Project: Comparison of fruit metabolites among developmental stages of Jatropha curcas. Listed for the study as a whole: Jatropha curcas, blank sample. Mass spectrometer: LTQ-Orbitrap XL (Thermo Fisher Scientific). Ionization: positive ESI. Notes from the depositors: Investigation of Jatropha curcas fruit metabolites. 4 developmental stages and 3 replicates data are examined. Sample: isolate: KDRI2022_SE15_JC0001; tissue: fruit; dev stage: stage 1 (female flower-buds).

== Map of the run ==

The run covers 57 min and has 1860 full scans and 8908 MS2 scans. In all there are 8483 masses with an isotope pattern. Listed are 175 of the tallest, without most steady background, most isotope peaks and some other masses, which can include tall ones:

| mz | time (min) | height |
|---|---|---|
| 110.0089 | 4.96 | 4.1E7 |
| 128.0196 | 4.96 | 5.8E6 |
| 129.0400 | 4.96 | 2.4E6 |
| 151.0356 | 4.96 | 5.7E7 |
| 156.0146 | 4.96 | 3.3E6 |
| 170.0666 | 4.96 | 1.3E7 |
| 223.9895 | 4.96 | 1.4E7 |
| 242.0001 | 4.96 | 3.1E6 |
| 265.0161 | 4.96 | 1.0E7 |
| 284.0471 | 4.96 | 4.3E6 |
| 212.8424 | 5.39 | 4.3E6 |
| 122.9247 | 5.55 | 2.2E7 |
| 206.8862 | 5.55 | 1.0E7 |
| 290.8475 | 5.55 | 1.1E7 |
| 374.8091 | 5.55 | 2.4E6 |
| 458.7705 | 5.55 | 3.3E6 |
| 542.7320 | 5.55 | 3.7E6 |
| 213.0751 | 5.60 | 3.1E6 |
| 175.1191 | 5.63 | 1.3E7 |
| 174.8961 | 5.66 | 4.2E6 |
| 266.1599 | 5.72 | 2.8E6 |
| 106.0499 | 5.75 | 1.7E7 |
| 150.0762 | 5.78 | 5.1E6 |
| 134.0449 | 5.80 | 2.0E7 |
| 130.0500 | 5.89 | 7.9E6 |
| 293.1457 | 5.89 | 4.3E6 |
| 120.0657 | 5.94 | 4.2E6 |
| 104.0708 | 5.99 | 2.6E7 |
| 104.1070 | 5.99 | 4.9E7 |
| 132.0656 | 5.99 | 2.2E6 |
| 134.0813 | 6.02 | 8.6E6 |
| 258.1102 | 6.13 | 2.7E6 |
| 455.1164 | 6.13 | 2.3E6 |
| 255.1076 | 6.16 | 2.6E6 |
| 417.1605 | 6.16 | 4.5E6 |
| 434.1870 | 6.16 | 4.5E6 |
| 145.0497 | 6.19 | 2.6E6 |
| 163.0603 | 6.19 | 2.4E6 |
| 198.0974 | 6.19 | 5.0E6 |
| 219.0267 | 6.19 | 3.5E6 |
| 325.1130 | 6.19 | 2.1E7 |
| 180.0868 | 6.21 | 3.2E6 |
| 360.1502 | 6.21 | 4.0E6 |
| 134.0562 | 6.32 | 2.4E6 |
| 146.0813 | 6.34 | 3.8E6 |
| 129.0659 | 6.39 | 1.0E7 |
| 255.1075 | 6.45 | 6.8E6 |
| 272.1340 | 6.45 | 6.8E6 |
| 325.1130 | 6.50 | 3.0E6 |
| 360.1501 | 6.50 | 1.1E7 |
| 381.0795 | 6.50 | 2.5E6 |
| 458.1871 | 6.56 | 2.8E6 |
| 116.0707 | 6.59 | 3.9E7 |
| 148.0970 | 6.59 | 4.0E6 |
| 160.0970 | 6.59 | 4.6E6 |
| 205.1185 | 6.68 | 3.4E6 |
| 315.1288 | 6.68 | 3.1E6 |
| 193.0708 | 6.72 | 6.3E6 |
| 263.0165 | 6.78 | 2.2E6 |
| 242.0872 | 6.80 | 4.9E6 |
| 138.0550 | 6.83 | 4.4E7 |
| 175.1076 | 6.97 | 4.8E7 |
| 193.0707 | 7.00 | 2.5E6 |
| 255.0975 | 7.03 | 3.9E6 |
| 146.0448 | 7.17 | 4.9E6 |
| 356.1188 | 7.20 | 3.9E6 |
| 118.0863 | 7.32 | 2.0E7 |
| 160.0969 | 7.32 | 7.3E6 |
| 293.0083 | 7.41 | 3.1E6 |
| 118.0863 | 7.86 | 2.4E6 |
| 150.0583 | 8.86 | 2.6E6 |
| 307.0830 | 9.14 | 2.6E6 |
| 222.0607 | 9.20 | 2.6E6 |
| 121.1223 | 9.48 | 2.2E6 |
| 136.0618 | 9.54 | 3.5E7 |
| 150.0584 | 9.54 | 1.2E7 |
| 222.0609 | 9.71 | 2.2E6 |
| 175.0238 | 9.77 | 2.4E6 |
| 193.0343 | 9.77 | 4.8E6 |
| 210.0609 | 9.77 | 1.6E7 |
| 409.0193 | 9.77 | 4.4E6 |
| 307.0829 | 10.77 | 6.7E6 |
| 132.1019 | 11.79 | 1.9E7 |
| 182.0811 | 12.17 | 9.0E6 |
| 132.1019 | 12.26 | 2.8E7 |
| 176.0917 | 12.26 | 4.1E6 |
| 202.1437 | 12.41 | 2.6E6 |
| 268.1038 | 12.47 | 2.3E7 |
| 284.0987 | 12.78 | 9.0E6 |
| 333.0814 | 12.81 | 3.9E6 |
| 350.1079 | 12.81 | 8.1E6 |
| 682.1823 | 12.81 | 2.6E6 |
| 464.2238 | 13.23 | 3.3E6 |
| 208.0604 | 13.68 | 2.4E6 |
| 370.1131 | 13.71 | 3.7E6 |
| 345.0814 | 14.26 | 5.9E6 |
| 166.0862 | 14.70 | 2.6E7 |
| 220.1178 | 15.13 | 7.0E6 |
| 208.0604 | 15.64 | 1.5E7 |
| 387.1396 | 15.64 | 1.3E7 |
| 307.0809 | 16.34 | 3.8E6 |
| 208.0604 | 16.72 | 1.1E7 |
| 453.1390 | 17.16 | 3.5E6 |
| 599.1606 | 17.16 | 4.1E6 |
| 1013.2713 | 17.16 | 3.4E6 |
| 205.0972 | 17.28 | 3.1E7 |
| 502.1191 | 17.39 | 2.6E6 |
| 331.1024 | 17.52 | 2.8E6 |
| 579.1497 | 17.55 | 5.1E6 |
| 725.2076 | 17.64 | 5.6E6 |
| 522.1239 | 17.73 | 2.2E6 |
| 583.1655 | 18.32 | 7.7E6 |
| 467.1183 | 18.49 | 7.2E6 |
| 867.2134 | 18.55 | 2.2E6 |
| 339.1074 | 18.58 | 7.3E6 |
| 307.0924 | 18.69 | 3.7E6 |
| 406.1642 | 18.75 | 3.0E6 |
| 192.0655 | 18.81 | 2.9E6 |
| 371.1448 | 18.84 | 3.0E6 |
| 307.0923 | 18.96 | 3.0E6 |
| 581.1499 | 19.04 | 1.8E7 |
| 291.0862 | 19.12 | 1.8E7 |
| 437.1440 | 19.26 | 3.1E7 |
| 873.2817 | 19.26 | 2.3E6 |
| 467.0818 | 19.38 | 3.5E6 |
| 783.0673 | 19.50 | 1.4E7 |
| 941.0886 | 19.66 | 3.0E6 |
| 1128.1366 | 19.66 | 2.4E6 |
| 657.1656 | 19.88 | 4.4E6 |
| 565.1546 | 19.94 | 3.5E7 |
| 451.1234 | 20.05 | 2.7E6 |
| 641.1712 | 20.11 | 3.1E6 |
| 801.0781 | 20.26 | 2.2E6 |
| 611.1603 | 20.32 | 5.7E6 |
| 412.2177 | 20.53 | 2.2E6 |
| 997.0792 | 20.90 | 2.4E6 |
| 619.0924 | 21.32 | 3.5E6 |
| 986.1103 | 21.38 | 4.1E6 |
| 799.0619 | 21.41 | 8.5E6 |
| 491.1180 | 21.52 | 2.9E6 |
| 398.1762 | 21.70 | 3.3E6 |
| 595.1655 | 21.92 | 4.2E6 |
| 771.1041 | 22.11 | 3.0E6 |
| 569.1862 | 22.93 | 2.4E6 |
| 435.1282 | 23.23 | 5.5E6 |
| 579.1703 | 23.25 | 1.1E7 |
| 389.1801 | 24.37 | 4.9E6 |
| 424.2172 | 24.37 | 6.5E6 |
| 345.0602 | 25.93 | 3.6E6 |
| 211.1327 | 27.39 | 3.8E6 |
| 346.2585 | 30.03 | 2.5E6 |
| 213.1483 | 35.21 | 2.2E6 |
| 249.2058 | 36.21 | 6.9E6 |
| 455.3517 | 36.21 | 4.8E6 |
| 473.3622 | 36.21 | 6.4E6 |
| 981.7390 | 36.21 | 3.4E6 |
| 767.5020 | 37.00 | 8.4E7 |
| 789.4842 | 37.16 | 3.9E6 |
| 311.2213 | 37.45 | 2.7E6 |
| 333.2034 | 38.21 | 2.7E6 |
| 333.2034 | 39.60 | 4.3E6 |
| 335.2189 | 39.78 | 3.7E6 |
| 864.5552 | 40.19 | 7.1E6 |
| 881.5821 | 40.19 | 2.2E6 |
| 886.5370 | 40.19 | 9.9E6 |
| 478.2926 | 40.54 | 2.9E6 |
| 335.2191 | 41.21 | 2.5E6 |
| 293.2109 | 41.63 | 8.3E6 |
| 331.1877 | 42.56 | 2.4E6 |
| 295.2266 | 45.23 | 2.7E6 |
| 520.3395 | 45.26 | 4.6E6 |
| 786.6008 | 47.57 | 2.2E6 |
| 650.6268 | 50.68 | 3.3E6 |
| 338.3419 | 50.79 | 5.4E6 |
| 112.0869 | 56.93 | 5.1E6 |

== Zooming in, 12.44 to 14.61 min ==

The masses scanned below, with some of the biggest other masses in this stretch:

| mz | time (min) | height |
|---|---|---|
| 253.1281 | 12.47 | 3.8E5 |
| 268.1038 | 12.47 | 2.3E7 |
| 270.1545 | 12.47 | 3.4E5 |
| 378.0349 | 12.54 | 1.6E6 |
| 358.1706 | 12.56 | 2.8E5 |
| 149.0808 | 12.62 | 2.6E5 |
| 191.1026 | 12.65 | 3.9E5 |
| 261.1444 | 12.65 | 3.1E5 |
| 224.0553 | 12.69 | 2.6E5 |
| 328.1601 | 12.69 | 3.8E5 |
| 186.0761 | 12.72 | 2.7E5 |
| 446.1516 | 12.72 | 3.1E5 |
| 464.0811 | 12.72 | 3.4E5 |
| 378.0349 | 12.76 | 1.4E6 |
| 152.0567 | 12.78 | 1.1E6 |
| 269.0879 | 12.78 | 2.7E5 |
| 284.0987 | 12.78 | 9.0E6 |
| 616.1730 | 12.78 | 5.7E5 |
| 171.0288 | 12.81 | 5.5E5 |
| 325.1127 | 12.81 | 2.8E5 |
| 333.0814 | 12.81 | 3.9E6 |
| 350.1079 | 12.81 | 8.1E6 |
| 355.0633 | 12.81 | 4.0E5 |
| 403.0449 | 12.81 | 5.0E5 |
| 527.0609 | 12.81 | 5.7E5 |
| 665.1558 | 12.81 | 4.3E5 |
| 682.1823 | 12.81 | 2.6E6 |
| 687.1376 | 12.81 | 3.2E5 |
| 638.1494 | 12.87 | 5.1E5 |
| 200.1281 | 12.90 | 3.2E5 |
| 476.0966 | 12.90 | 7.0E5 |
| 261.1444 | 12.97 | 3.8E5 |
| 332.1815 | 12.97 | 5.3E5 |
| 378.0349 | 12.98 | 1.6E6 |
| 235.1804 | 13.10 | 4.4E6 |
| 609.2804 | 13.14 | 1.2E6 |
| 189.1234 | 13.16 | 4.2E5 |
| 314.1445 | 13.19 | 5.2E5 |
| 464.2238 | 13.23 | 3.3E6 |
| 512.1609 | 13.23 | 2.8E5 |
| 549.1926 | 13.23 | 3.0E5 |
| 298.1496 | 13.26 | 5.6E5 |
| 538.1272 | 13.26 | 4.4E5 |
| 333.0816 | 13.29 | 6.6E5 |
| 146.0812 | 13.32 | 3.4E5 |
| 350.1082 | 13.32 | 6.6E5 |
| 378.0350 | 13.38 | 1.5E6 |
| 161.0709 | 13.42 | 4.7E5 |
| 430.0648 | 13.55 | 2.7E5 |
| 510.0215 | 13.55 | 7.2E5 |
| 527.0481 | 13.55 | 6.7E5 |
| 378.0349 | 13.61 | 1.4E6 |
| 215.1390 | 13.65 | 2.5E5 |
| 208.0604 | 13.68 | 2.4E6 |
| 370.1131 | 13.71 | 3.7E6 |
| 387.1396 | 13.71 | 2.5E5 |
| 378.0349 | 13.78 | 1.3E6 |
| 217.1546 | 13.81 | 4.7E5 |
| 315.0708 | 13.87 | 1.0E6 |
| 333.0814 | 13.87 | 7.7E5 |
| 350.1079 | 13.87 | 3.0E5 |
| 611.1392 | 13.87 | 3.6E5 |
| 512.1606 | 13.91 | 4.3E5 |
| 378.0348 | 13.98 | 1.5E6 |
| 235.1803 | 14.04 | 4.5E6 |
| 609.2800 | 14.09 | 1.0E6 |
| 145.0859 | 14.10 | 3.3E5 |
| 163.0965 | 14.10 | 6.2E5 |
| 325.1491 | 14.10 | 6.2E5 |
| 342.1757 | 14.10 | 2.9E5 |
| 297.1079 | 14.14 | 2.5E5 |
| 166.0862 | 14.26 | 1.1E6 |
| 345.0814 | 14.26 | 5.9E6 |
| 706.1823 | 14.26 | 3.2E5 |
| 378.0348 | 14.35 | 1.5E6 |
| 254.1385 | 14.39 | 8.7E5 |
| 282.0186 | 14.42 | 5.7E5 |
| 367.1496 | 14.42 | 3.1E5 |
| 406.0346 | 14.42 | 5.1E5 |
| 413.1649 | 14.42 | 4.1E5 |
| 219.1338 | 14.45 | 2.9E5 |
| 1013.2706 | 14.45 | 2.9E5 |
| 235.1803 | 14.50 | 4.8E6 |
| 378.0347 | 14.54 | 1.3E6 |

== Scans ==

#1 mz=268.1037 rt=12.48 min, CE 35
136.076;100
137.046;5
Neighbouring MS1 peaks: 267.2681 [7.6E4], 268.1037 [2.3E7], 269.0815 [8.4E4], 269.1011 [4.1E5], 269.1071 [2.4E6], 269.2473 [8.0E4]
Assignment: [M+H]+ of C10H13N5O4, probably Adenosine, Nc1ncnc2c1ncn2C1OC(CO)C(O)C1O. A better scan would help confirm this. Confidence 0.76.
Possible structures for C10H13N5O4 [M+H]+ (probability):
- Adenosine, Nc1ncnc2c1ncn2C1OC(CO)C(O)C1O: 0.76
- something else: 0.24
Assigned peaks:
- 136.076 C8H10NO+
- 137.046 C5H5N4O+

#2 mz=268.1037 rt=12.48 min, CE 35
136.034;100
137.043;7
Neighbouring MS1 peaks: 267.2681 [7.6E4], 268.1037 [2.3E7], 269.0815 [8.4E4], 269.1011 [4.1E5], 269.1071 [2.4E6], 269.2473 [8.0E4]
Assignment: [M+H]+ of C10H13N5O4, probably Adenosine, Nc1ncnc2c1ncn2C1OC(CO)C(O)C1O. A better scan would help confirm this. Confidence 0.76.
Possible structures for C10H13N5O4 [M+H]+ (probability):
- Adenosine, Nc1ncnc2c1ncn2C1OC(CO)C(O)C1O: 0.76
- something else: 0.24

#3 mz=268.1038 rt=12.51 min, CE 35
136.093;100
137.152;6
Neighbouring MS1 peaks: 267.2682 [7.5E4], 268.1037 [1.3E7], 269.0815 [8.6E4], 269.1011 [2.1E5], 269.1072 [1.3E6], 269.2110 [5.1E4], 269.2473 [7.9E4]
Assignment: Composition C10H14N5O4+; not identified further. A better scan would help confirm this. Some main peaks are unassigned, so the spectrum may be mixed.

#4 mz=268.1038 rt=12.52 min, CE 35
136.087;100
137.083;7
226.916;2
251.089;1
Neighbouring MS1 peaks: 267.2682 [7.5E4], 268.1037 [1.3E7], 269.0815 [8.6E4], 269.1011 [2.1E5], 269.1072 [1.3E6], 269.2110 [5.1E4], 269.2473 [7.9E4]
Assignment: [M+H]+ of C10H13N5O4, probably Adenosine, Nc1ncnc2c1ncn2C1OC(CO)C(O)C1O. A better scan would help confirm this. Confidence 0.76.
Possible structures for C10H13N5O4 [M+H]+ (probability):
- Adenosine, Nc1ncnc2c1ncn2C1OC(CO)C(O)C1O: 0.76
- something else: 0.24
Assigned peaks:
- 136.087 C7H10N3+
- 137.083 C6H9N4+

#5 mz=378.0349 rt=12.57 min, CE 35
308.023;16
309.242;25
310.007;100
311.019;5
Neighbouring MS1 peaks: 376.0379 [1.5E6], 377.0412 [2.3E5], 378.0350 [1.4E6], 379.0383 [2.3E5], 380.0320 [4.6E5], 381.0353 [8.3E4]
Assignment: Reads as inorganic or metal-containing ion. A better scan would help confirm this. Confidence 0.78.

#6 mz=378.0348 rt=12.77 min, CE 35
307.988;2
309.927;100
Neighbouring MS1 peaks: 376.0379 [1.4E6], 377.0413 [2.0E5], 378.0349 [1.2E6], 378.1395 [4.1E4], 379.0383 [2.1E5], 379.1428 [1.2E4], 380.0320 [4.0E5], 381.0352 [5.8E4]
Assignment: Reads as inorganic or metal-containing ion. A better scan would help confirm this. Confidence 0.78.

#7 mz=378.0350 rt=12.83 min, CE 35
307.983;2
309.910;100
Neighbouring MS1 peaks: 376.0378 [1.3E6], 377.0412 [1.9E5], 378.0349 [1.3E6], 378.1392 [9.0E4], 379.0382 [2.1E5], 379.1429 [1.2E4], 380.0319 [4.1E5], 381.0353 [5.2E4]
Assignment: Reads as inorganic or metal-containing ion. A better scan would help confirm this. Confidence 0.78.

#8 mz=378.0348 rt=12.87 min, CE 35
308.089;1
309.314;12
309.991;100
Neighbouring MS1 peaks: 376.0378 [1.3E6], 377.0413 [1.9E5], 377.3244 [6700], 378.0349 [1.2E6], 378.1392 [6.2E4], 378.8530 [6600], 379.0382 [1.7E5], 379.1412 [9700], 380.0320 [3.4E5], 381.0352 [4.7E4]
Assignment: Reads as inorganic or metal-containing ion. A better scan would help confirm this. Confidence 0.78.

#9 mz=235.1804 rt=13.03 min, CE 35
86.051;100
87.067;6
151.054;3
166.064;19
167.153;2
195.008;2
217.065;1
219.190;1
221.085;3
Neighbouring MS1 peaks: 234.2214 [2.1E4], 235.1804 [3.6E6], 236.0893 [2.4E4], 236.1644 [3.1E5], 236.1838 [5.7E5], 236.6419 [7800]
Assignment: Ion formula probably C14H23N2O+. Some main peaks are unassigned, so the spectrum may be mixed.

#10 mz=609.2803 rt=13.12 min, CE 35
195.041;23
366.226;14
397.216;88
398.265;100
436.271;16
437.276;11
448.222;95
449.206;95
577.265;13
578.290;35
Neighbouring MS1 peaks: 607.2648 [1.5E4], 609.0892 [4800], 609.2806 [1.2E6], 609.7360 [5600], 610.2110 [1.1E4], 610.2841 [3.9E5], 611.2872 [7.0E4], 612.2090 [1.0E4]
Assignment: Ion formula probably C33H41N2O9+. Confidence 0.86.
Assigned peaks:
- 195.041 C8H7N2O4+
- 366.226 C20H32NO5+
- 449.206 C26H29N2O5+

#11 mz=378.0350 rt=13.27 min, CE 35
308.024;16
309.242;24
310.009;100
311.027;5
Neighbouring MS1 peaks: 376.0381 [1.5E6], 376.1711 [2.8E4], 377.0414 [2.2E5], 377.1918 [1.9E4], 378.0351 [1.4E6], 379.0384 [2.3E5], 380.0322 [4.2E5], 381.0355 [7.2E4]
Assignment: Reads as inorganic or metal-containing ion. A better scan would help confirm this. Confidence 0.78.

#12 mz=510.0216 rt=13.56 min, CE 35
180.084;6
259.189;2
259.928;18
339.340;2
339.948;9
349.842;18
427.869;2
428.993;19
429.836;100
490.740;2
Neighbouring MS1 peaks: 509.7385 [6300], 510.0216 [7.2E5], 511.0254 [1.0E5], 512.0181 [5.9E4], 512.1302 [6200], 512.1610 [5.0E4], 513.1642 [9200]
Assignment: Reads as inorganic or metal-containing ion. Confidence 0.65.

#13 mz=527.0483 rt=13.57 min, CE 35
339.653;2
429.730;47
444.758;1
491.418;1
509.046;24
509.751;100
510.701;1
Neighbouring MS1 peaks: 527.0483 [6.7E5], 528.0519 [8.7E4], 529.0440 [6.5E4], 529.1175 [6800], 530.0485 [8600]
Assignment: Reads as inorganic or metal-containing ion. Confidence 0.65.

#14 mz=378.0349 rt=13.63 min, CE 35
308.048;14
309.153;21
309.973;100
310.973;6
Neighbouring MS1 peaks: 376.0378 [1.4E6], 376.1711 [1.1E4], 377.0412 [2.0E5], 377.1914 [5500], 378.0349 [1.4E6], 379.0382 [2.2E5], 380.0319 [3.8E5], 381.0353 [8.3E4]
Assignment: Reads as inorganic or metal-containing ion. A better scan would help confirm this. Confidence 0.78.

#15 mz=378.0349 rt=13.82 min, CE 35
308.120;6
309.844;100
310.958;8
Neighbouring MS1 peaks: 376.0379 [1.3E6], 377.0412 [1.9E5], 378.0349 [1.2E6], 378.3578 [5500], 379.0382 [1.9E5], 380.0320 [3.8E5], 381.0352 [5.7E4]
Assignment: Reads as inorganic or metal-containing ion. A better scan would help confirm this. Confidence 0.78.

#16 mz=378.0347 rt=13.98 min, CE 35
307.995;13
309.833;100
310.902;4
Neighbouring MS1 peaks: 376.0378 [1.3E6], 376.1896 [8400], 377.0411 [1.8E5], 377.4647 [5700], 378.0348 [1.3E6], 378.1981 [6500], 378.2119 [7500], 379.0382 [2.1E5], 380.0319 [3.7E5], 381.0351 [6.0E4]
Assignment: Reads as inorganic or metal-containing ion. A better scan would help confirm this. Confidence 0.78.

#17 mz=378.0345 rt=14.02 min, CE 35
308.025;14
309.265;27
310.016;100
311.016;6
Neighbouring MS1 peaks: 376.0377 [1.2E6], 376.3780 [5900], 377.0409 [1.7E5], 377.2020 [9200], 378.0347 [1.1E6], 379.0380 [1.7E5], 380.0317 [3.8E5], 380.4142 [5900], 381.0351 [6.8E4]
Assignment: Reads as inorganic or metal-containing ion. A better scan would help confirm this. Confidence 0.78.

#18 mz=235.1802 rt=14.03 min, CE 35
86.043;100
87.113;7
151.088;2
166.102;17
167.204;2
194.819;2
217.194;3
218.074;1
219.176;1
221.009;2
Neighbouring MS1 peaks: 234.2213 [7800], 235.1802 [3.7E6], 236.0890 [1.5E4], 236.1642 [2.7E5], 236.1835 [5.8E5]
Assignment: Ion formula probably C14H23N2O+. Some main peaks are unassigned, so the spectrum may be mixed.

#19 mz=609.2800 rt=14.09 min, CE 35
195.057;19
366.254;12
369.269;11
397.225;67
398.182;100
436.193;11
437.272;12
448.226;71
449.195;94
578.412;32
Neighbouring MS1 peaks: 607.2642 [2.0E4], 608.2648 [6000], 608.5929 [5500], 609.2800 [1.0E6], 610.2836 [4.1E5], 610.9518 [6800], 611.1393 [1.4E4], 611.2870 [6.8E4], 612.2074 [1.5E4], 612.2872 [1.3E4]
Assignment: [M+H]+ of C33H40N2O9; best candidate, uncertain: Reserpine, COC(=O)C1C2CC3c4[nH]c5cc(OC)ccc5c4CCN3CC2CC(OC(=O)c2cc(OC)c(OC)c(OC)c2)C1OC. A better scan would help confirm this. Confidence 0.56.
Possible structures for C33H40N2O9 [M+H]+ (probability):
- Reserpine, COC(=O)C1C2CC3c4[nH]c5cc(OC)ccc5c4CCN3CC2CC(OC(=O)c2cc(OC)c(OC)c(OC)c2)C1OC: 0.56
- Methoserpidine, COC(=O)C1C2CC3c4[nH]c5ccc(OC)cc5c4CCN3CC2CC(OC(=O)c2cc(OC)c(OC)c(OC)c2)C1OC: 0.13
- something else: 0.31
Assigned peaks:
- 398.182 C19H28NO8+
- 436.193 C22H30NO8+
- 448.226 C31H30NO2+

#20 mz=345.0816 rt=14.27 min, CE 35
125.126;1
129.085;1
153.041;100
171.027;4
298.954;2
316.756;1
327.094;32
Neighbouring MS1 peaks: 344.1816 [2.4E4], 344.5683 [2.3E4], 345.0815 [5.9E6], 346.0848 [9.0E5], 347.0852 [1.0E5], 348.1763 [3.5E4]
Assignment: Ion formula probably C14H17O10+. A better scan would help confirm this. Some main peaks are unassigned, so the spectrum may be mixed.

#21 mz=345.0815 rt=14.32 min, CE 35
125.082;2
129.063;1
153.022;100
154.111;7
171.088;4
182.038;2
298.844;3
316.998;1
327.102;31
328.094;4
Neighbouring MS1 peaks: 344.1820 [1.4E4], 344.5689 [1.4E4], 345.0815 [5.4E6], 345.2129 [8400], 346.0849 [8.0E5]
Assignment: Ion formula probably C14H17O10+. A better scan would help confirm this. Some main peaks are unassigned, so the spectrum may be mixed.

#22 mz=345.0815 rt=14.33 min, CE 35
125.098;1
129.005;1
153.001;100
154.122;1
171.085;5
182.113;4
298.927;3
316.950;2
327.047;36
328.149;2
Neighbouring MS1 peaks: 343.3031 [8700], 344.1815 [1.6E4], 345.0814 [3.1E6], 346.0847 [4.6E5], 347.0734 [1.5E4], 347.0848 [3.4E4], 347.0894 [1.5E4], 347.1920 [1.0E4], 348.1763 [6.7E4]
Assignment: Ion formula probably C14H17O10+. A better scan would help confirm this. Some main peaks are unassigned, so the spectrum may be mixed.

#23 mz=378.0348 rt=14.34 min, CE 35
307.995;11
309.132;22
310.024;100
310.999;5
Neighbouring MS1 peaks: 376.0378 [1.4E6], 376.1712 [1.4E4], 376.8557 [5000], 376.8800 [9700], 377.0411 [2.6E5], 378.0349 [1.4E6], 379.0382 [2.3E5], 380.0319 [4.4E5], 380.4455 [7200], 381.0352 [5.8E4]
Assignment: Reads as inorganic or metal-containing ion. A better scan would help confirm this. Confidence 0.78.

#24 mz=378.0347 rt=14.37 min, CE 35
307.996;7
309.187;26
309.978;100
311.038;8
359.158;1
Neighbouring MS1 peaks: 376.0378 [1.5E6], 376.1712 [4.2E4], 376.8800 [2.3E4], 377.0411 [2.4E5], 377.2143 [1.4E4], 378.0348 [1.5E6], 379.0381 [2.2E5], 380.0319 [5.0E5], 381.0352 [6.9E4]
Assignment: Reads as inorganic or metal-containing ion. A better scan would help confirm this. Confidence 0.78.

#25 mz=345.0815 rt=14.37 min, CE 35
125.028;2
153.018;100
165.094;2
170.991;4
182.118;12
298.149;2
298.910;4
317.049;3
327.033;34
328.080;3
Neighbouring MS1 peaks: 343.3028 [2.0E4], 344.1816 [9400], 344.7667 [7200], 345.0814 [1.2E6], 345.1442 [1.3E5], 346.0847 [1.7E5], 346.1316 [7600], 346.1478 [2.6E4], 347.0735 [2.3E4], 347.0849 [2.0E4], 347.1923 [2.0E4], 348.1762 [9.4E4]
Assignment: [M+H]+ of C14H16O10; best candidate, uncertain: Theogallin, O=C(OC1CC(O)(C(=O)O)CC(O)C1O)c1cc(O)c(O)c(O)c1. Confidence 0.54.
Possible structures for C14H16O10 [M+H]+ (probability):
- Theogallin, O=C(OC1CC(O)(C(=O)O)CC(O)C1O)c1cc(O)c(O)c(O)c1: 0.54
- 4-O-Galloylquinic acid, O=C(OC1C(O)CC(O)(C(=O)O)CC1O)c1cc(O)c(O)c(O)c1: 0.05
- something else: 0.41
Assigned peaks:
- 153.018 C7H5O4+

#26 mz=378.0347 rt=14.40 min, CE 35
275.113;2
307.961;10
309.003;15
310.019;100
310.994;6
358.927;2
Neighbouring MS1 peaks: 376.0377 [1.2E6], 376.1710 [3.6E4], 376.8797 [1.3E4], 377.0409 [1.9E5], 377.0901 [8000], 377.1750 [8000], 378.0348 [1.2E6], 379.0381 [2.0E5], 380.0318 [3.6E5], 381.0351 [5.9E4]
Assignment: Reads as inorganic or metal-containing ion. A better scan would help confirm this. Confidence 0.78.

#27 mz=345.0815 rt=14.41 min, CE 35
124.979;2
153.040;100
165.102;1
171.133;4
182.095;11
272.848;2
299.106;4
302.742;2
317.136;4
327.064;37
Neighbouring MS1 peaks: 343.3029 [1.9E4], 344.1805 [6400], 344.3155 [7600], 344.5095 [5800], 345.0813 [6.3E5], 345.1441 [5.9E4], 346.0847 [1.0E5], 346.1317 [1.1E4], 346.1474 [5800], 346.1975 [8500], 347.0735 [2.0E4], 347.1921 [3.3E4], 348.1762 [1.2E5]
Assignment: [M+H]+ of C14H16O10; probably Theogallin, O=C(OC1CC(O)(C(=O)O)CC(O)C1O)c1cc(O)c(O)c(O)c1 or a near isomer. A better scan would help confirm this. Confidence 0.75.
Possible structures for C14H16O10 [M+H]+ (probability):
- Theogallin, O=C(OC1CC(O)(C(=O)O)CC(O)C1O)c1cc(O)c(O)c(O)c1: 0.14
- something else: 0.86
Assigned peaks:
- 153.040 C4H9O6+

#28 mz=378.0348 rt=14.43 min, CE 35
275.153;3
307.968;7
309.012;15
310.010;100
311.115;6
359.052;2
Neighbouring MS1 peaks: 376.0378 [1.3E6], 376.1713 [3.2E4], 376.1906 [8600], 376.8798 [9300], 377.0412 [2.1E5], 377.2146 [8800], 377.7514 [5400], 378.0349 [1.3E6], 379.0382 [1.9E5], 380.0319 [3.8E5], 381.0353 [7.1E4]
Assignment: Reads as inorganic or metal-containing ion. A better scan would help confirm this. Confidence 0.78.

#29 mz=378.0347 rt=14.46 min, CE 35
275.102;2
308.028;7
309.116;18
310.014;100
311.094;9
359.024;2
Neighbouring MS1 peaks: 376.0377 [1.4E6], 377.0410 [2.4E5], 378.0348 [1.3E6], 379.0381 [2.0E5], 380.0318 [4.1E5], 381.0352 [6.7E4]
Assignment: Reads as inorganic or metal-containing ion. A better scan would help confirm this. Confidence 0.78.

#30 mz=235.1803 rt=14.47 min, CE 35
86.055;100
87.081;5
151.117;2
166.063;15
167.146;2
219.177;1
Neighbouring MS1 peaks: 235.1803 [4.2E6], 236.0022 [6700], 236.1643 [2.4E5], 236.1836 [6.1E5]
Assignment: Ion formula probably C14H23N2O+. Some main peaks are unassigned, so the spectrum may be mixed.

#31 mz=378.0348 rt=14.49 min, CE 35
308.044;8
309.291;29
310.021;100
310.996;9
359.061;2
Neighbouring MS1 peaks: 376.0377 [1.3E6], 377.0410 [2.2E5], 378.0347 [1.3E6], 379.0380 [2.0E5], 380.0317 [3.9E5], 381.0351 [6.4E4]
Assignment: Reads as inorganic or metal-containing ion. A better scan would help confirm this. Confidence 0.78.

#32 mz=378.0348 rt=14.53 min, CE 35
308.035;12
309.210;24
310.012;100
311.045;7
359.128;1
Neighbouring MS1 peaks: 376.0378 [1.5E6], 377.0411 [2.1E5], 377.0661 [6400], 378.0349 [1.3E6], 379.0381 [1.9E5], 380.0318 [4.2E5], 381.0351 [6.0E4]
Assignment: Reads as inorganic or metal-containing ion. A better scan would help confirm this. Confidence 0.78.

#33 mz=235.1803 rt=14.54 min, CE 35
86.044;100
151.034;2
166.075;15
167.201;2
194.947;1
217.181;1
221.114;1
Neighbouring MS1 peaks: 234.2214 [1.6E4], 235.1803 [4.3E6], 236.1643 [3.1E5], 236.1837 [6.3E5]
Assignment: Ion formula probably C14H23N2O+. Some main peaks are unassigned, so the spectrum may be mixed.

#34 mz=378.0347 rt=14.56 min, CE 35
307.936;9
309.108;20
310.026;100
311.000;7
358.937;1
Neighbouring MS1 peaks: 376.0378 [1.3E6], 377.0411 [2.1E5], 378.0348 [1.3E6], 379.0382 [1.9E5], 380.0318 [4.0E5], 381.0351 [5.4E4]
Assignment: Reads as inorganic or metal-containing ion. A better scan would help confirm this. Confidence 0.78.

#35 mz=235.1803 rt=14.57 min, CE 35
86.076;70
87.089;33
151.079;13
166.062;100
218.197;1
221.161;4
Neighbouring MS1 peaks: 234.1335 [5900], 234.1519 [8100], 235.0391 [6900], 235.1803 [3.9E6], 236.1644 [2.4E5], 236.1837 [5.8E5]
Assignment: Ion formula probably C14H23N2O+. Some main peaks are unassigned, so the spectrum may be mixed.

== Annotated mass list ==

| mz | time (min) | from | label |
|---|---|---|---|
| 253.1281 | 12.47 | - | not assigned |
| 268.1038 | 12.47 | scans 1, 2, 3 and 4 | likely Adenosine, C10H13N5O4 [M+H]+ |
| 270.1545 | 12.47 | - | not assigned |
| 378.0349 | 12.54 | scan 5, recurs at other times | probably an inorganic or metal-containing ion (perhaps background, or a peak's tail) |
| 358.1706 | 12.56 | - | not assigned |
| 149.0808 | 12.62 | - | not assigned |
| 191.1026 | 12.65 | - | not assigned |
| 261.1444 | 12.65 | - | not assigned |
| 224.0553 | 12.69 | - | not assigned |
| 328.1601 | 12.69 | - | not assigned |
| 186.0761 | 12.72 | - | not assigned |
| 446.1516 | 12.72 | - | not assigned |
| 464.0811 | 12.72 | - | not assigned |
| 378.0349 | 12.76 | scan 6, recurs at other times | probably an inorganic or metal-containing ion (perhaps background, or a peak's tail) |
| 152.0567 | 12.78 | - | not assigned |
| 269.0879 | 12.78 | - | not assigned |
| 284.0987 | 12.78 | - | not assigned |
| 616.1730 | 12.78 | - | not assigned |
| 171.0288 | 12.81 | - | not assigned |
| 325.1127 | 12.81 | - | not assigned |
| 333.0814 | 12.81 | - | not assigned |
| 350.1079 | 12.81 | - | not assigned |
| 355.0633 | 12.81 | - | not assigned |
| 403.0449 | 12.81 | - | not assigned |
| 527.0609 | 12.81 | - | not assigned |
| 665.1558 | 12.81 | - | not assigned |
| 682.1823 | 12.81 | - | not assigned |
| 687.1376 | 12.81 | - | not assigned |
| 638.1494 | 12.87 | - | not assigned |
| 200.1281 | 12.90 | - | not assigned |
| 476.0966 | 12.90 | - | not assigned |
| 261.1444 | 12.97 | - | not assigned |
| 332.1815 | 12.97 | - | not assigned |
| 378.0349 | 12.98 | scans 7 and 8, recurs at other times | probably an inorganic or metal-containing ion (perhaps background, or a peak's tail) |
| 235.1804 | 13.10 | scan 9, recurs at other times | tentatively C14H23N2O+ (the spectrum may be mixed) (perhaps background, or a peak's tail) |
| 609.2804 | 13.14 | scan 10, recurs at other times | tentatively C33H41N2O9+ (perhaps background, or a peak's tail) |
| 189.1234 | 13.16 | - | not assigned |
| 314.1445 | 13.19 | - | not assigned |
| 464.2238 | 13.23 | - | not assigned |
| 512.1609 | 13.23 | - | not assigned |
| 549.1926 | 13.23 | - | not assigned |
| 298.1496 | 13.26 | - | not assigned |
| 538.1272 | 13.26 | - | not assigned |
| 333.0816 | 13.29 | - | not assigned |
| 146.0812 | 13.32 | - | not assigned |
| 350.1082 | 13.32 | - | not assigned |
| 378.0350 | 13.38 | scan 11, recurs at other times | probably an inorganic or metal-containing ion (perhaps background, or a peak's tail) |
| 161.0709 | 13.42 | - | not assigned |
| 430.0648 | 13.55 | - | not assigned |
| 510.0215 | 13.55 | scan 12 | probably an inorganic or metal-containing ion |
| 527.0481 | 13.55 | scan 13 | probably an inorganic or metal-containing ion |
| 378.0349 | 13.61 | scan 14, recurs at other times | probably an inorganic or metal-containing ion (perhaps background, or a peak's tail) |
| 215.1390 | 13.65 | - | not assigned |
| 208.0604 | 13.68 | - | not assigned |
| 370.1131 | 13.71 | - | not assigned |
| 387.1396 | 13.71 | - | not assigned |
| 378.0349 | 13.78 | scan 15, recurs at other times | probably an inorganic or metal-containing ion (perhaps background, or a peak's tail) |
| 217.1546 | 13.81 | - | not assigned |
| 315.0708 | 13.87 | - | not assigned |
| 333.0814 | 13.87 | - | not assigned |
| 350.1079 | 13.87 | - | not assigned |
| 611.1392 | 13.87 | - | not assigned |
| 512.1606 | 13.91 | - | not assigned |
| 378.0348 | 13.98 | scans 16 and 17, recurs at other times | probably an inorganic or metal-containing ion (perhaps background, or a peak's tail) |
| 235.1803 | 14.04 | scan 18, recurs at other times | tentatively C14H23N2O+ (the spectrum may be mixed) (perhaps background, or a peak's tail) |
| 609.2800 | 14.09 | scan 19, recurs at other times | tentatively Reserpine, C33H40N2O9 [M+H]+, often an added standard (perhaps background, or a peak's tail) |
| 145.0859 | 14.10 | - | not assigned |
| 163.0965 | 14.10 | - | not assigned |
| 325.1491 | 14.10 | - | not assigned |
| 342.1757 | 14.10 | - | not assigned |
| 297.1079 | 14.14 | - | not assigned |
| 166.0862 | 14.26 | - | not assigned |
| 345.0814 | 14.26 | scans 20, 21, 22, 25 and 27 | likely Theogallin or an isomer, C14H16O10 [M+H]+ |
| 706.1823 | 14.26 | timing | probably [2M+NH4]+ of the molecule that gives 345.0814 (likely Theogallin or an isomer) |
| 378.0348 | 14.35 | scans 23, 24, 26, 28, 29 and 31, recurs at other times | probably an inorganic or metal-containing ion (perhaps background, or a peak's tail) |
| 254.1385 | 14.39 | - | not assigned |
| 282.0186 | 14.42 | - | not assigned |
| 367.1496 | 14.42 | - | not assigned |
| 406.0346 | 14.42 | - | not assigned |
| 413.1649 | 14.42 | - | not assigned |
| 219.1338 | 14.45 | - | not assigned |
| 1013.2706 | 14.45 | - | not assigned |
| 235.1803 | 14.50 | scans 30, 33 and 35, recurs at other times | tentatively C14H23N2O+ (the spectrum may be mixed) (perhaps background, or a peak's tail) |
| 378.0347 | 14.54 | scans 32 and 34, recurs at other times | probably an inorganic or metal-containing ion (perhaps background, or a peak's tail) |

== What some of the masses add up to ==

- At 14.26 min, 2 masses probably come from one molecule, likely Theogallin or an isomer (C14H16O10): 345.0814 [M+H]+ and 706.1823 [2M+NH4]+.